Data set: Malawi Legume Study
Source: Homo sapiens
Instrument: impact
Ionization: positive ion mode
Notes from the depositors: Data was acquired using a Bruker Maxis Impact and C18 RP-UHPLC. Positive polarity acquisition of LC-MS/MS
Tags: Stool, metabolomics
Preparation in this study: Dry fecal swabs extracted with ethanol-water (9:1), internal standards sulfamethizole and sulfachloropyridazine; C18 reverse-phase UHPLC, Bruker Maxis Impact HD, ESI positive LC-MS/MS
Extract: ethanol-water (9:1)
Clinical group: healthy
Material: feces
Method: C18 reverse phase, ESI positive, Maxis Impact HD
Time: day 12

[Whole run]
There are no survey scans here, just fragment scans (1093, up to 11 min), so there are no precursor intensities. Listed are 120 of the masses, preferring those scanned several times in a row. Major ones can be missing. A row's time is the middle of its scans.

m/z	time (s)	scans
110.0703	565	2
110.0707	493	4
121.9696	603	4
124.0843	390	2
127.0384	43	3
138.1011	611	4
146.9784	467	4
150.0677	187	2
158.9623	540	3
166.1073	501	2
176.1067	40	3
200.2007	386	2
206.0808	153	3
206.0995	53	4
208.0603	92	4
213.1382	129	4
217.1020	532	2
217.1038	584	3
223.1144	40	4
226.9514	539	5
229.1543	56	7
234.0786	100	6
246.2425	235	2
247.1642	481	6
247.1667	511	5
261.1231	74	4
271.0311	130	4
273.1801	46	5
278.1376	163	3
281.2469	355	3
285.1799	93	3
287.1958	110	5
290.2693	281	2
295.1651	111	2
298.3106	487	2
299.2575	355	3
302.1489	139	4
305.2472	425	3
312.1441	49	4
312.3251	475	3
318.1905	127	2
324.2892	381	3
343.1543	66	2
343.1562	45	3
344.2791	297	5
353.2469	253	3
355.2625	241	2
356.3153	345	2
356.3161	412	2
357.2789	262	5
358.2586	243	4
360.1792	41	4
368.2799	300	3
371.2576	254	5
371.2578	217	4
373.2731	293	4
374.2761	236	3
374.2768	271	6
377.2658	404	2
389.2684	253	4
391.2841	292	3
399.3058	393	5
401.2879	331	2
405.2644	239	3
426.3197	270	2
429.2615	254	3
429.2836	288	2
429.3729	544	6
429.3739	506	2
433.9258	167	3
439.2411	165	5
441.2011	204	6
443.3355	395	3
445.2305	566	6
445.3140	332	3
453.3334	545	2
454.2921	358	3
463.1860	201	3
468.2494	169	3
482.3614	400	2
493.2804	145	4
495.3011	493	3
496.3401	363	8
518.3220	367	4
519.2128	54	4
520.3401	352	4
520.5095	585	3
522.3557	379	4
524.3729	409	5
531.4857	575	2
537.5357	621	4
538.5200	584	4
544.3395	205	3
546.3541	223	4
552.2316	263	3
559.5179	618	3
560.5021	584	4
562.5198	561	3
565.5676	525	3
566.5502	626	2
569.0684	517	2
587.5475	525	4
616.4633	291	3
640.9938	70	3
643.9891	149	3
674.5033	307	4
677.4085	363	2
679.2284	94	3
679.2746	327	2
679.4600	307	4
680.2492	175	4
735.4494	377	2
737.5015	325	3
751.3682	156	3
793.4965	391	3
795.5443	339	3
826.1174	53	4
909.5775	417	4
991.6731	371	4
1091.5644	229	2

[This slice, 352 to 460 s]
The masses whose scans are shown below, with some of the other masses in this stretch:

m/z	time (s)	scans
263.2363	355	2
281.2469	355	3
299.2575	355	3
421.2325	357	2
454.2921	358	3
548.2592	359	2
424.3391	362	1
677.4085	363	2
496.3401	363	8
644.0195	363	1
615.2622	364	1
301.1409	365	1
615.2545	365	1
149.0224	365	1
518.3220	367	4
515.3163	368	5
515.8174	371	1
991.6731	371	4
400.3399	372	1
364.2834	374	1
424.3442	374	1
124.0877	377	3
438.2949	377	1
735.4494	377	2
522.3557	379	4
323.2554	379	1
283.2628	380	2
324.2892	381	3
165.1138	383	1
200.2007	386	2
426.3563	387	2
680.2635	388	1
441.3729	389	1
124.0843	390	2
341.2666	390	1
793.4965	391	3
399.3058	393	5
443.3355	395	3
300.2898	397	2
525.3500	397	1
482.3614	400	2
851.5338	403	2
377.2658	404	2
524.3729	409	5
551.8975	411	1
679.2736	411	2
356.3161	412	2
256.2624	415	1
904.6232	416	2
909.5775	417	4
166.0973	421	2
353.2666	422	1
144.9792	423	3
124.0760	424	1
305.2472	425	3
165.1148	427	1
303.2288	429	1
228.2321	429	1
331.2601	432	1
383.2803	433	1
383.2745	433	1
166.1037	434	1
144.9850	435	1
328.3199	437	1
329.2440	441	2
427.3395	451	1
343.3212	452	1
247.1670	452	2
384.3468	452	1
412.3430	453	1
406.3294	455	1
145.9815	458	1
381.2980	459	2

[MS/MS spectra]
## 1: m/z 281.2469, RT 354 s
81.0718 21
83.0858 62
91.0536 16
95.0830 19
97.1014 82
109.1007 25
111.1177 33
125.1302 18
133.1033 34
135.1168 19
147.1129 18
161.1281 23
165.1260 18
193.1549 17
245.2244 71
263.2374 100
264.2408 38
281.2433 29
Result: The ion is C18H33O2+. This scan alone may not settle the call. (p = 0.98)

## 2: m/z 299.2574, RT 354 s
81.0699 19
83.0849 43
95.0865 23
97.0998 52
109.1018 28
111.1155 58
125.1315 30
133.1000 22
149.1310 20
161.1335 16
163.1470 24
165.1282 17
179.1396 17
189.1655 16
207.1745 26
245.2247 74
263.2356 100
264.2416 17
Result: The ion is C18H35O3+. This scan alone may not settle the call. (p = 0.92).
Ranked candidates for C18H34O3 [M+H]+:
  29% FA 18:1+1O, CCCCCCCCC1OC1CCCCCCCC(=O)O
  5% 12-Oxooctadecanoic acid, CCCCCCC(=O)CCCCCCCCCCC(=O)O
  3% 13-oxo-octadecanoic acid, CCCCCC(=O)CCCCCCCCCCCC(=O)O
  63% not listed

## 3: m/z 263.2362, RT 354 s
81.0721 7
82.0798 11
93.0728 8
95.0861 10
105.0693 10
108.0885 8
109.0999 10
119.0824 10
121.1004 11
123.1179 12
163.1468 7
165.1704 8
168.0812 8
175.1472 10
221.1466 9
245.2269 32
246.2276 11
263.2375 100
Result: The ion is C18H31O+.

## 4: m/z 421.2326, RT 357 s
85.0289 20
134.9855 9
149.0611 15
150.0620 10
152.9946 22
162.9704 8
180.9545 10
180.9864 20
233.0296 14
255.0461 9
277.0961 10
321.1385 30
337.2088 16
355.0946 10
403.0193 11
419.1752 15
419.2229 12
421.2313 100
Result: The ion is C18H39NaO7P+. This scan alone may not settle the call.

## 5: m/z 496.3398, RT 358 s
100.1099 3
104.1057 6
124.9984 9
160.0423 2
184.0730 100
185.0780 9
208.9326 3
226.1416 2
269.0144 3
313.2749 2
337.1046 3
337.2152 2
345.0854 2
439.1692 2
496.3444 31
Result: [M+H]+ of LPC 16:0, C24H50NO7P (rule-based lipid annotation).

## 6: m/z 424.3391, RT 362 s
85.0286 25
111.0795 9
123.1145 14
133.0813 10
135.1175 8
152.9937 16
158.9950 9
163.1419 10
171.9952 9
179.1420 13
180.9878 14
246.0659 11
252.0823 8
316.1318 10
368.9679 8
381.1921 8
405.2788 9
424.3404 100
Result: Tentative composition C25H46NO4+. This scan alone may not settle the call.

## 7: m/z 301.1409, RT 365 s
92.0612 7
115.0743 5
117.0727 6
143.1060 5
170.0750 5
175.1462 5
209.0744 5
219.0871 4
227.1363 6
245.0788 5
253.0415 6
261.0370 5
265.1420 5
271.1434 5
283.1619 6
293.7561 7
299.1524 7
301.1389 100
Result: Tentative composition C16H22NaO4+.

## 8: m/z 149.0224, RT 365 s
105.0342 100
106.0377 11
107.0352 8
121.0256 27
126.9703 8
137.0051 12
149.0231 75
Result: Tentative composition C8H5O3+. This scan alone may not settle the call. (p = 0.82)

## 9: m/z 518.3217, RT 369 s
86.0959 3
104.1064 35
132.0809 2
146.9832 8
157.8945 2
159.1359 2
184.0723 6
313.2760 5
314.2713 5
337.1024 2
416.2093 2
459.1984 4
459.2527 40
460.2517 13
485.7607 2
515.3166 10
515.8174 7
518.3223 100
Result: Comes out with scan 5, and the two masses fit one molecule, C24H50NO7P, as [M+H]+ there and [M+Na]+ here. That would make the ion C24H50NNaO7P+.

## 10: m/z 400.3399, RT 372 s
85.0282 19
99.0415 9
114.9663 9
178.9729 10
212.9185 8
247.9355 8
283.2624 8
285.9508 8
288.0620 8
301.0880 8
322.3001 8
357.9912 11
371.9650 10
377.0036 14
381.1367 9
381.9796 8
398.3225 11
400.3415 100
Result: The ion is C23H46NO4+. This scan alone may not settle the call.

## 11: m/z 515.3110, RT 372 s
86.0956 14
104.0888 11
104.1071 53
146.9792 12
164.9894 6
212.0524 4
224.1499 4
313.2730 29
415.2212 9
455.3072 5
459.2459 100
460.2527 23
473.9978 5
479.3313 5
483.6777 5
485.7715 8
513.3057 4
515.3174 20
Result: Precursor loses C4H8 to 459.2459. Small ions: 104.1071 C5H14NO+, 86.0956 C5H12N+.

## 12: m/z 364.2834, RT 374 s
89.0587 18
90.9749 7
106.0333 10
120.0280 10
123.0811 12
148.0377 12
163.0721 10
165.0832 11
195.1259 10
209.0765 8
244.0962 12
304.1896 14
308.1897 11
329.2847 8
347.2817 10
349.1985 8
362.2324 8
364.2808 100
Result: The ion is C20H39NNaO3+. This ion alone may not settle the call.

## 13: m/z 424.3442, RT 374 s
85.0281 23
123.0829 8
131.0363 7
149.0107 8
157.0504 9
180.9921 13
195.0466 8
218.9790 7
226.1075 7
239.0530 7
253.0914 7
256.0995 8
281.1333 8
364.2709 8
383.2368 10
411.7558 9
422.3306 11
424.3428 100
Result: Tentative composition C25H46NO4+. This scan alone may not settle the call.

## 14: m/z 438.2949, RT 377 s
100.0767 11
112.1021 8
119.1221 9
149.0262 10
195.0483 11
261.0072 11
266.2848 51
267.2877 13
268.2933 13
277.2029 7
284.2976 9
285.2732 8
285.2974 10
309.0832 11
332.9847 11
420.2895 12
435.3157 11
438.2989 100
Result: The ion is C21H45NO6P+. This scan alone may not settle the call.

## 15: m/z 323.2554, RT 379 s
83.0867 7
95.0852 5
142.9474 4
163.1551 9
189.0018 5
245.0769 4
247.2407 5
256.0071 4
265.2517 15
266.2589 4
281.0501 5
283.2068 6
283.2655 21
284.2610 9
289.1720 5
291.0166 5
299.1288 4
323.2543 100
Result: Small ions: 163.1551 C6H19N4O+, 95.0852 C7H11+, 83.0867 C6H11+.

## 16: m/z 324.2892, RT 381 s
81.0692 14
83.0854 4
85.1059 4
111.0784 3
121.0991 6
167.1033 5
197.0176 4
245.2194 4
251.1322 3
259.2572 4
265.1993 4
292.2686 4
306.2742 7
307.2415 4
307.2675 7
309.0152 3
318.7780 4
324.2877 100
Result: Tentative composition C20H38NO2+.

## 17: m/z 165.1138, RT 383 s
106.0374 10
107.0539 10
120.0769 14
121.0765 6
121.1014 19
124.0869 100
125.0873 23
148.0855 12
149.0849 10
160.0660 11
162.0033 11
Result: Tentative composition C8H13N4+. (p = 0.74)

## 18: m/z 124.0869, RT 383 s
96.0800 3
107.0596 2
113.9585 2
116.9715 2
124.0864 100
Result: Ion C6H10N3+, likely [M+H]+ of C6H9N3; structure open.

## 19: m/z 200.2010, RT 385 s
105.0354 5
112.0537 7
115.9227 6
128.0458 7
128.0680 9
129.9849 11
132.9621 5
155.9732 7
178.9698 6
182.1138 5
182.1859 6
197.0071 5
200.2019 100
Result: Tentative composition C12H26NO+.

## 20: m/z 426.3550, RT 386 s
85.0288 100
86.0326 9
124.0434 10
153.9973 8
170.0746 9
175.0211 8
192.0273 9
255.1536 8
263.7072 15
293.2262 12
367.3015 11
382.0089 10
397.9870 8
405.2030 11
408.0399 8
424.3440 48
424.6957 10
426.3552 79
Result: The ion is C25H48NO4+. This scan alone may not settle the call.

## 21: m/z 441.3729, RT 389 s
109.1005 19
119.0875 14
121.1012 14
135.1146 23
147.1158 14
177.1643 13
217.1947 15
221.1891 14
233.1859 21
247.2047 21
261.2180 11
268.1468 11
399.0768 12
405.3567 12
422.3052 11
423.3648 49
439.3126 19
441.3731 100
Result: The ion is C30H49O2+.

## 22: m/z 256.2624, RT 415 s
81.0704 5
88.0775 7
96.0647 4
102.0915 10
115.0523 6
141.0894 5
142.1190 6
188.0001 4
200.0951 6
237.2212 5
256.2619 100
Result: Tentative composition C16H34NO+.

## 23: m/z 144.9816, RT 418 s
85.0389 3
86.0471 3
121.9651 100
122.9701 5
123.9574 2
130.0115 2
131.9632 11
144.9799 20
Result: Likely inorganic or metal-containing ion. (p = 0.80)

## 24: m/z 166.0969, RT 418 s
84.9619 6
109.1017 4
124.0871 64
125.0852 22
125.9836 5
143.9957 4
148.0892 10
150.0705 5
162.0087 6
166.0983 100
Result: Ion C8H12N3O+, likely [M+H]+ of C8H11N3O; structure open. This scan alone may not settle the call. (p = 0.75).
Ranked candidates for C8H11N3O [M+H]+:
  27% N-(4,6-dimethylpyrimidin-2-yl)acetamide, CC(=O)Nc1nc(C)cc(C)n1
  73% not listed

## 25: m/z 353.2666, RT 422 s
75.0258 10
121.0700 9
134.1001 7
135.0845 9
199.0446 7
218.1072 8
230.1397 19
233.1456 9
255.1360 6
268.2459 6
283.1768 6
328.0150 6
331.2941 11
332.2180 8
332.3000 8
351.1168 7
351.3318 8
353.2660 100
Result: Tentative composition C21H37O4+. This scan alone may not settle the call.

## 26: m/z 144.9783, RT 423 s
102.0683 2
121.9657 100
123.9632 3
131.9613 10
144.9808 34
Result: Likely inorganic or metal-containing ion. (p = 0.80)

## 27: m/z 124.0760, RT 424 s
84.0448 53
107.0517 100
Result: Tentative composition C7H10NO+. Possibly formed in the source.

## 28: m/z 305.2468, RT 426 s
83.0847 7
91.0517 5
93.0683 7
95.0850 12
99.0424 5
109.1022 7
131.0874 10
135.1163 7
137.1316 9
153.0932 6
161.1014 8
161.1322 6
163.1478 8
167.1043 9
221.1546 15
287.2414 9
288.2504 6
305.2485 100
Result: The ion is C20H33O2+.

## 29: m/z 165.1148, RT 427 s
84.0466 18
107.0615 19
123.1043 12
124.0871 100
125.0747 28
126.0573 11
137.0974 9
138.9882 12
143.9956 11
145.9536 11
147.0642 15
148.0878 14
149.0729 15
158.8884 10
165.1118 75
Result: Formula candidates: C8H13N4+, score 0.55. Precursor loses NH3 to 148.0878.

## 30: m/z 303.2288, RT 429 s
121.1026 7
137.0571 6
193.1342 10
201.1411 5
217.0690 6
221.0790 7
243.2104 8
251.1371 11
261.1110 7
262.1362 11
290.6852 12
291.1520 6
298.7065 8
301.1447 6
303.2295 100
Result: Tentative composition C18H32NaO2+. This scan alone may not settle the call.

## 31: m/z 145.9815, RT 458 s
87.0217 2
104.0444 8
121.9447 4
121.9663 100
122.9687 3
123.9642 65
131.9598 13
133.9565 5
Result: Likely inorganic or metal-containing ion. (p = 0.80)

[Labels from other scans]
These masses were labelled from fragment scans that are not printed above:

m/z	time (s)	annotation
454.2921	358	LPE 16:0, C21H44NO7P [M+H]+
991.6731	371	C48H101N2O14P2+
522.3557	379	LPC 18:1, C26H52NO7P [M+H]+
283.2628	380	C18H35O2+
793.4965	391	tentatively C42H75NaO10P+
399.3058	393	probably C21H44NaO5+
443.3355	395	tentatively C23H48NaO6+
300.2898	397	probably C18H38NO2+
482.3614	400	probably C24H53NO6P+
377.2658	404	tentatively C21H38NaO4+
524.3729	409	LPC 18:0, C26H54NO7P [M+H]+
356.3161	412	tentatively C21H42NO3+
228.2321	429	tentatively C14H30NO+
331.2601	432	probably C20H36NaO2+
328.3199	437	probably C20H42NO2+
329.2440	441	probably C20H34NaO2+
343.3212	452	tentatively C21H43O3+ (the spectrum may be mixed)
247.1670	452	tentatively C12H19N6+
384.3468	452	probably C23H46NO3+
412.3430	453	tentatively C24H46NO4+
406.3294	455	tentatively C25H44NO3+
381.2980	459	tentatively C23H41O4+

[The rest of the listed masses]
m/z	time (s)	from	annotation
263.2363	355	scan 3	probably C18H31O+
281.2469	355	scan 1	probably C18H33O2+
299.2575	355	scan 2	probably C18H35O3+
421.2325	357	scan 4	probably C18H39NaO7P+
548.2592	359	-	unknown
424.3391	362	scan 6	tentatively C25H46NO4+
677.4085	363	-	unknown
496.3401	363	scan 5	LPC 16:0, C24H50NO7P [M+H]+
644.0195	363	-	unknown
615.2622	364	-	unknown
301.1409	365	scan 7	tentatively C16H22NaO4+
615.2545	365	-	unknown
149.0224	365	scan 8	tentatively C8H5O3+
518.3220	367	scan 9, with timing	probably [M+Na]+ of the molecule that gives 496.3401 (LPC 16:0)
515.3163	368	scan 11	unknown
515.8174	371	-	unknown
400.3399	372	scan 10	probably C23H46NO4+
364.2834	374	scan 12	probably C20H39NNaO3+
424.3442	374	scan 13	tentatively C25H46NO4+
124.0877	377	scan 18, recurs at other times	probably C6H9N3 [M+H]+ (perhaps background, or a peak's tail)
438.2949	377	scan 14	probably C21H45NO6P+
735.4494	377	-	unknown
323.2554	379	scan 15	unknown
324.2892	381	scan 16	tentatively C20H38NO2+
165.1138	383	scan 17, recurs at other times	tentatively C8H13N4+ (perhaps background, or a peak's tail)
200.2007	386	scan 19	tentatively C12H26NO+
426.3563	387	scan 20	probably C25H48NO4+
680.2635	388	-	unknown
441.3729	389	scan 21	probably C30H49O2+
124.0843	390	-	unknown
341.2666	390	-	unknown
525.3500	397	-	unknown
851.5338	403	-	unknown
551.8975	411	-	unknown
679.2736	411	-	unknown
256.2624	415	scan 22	tentatively C16H34NO+
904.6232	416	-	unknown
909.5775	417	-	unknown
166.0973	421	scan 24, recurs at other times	probably C8H11N3O [M+H]+ (perhaps background, or a peak's tail)
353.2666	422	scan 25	tentatively C21H37O4+
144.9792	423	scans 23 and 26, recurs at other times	probably an inorganic or metal-containing ion (perhaps background, or a peak's tail)
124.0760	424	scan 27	tentatively C7H10NO+
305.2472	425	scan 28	probably C20H33O2+
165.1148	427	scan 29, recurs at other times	unknown (perhaps background, or a peak's tail)
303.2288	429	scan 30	tentatively C18H32NaO2+
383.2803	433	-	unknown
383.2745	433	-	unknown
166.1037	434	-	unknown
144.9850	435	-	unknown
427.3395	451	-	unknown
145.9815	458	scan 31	probably an inorganic or metal-containing ion

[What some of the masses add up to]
- At 363 s, 2 masses probably come from one molecule, LPC 16:0 (C24H50NO7P): 496.3401 [M+H]+ and 518.3220 [M+Na]+.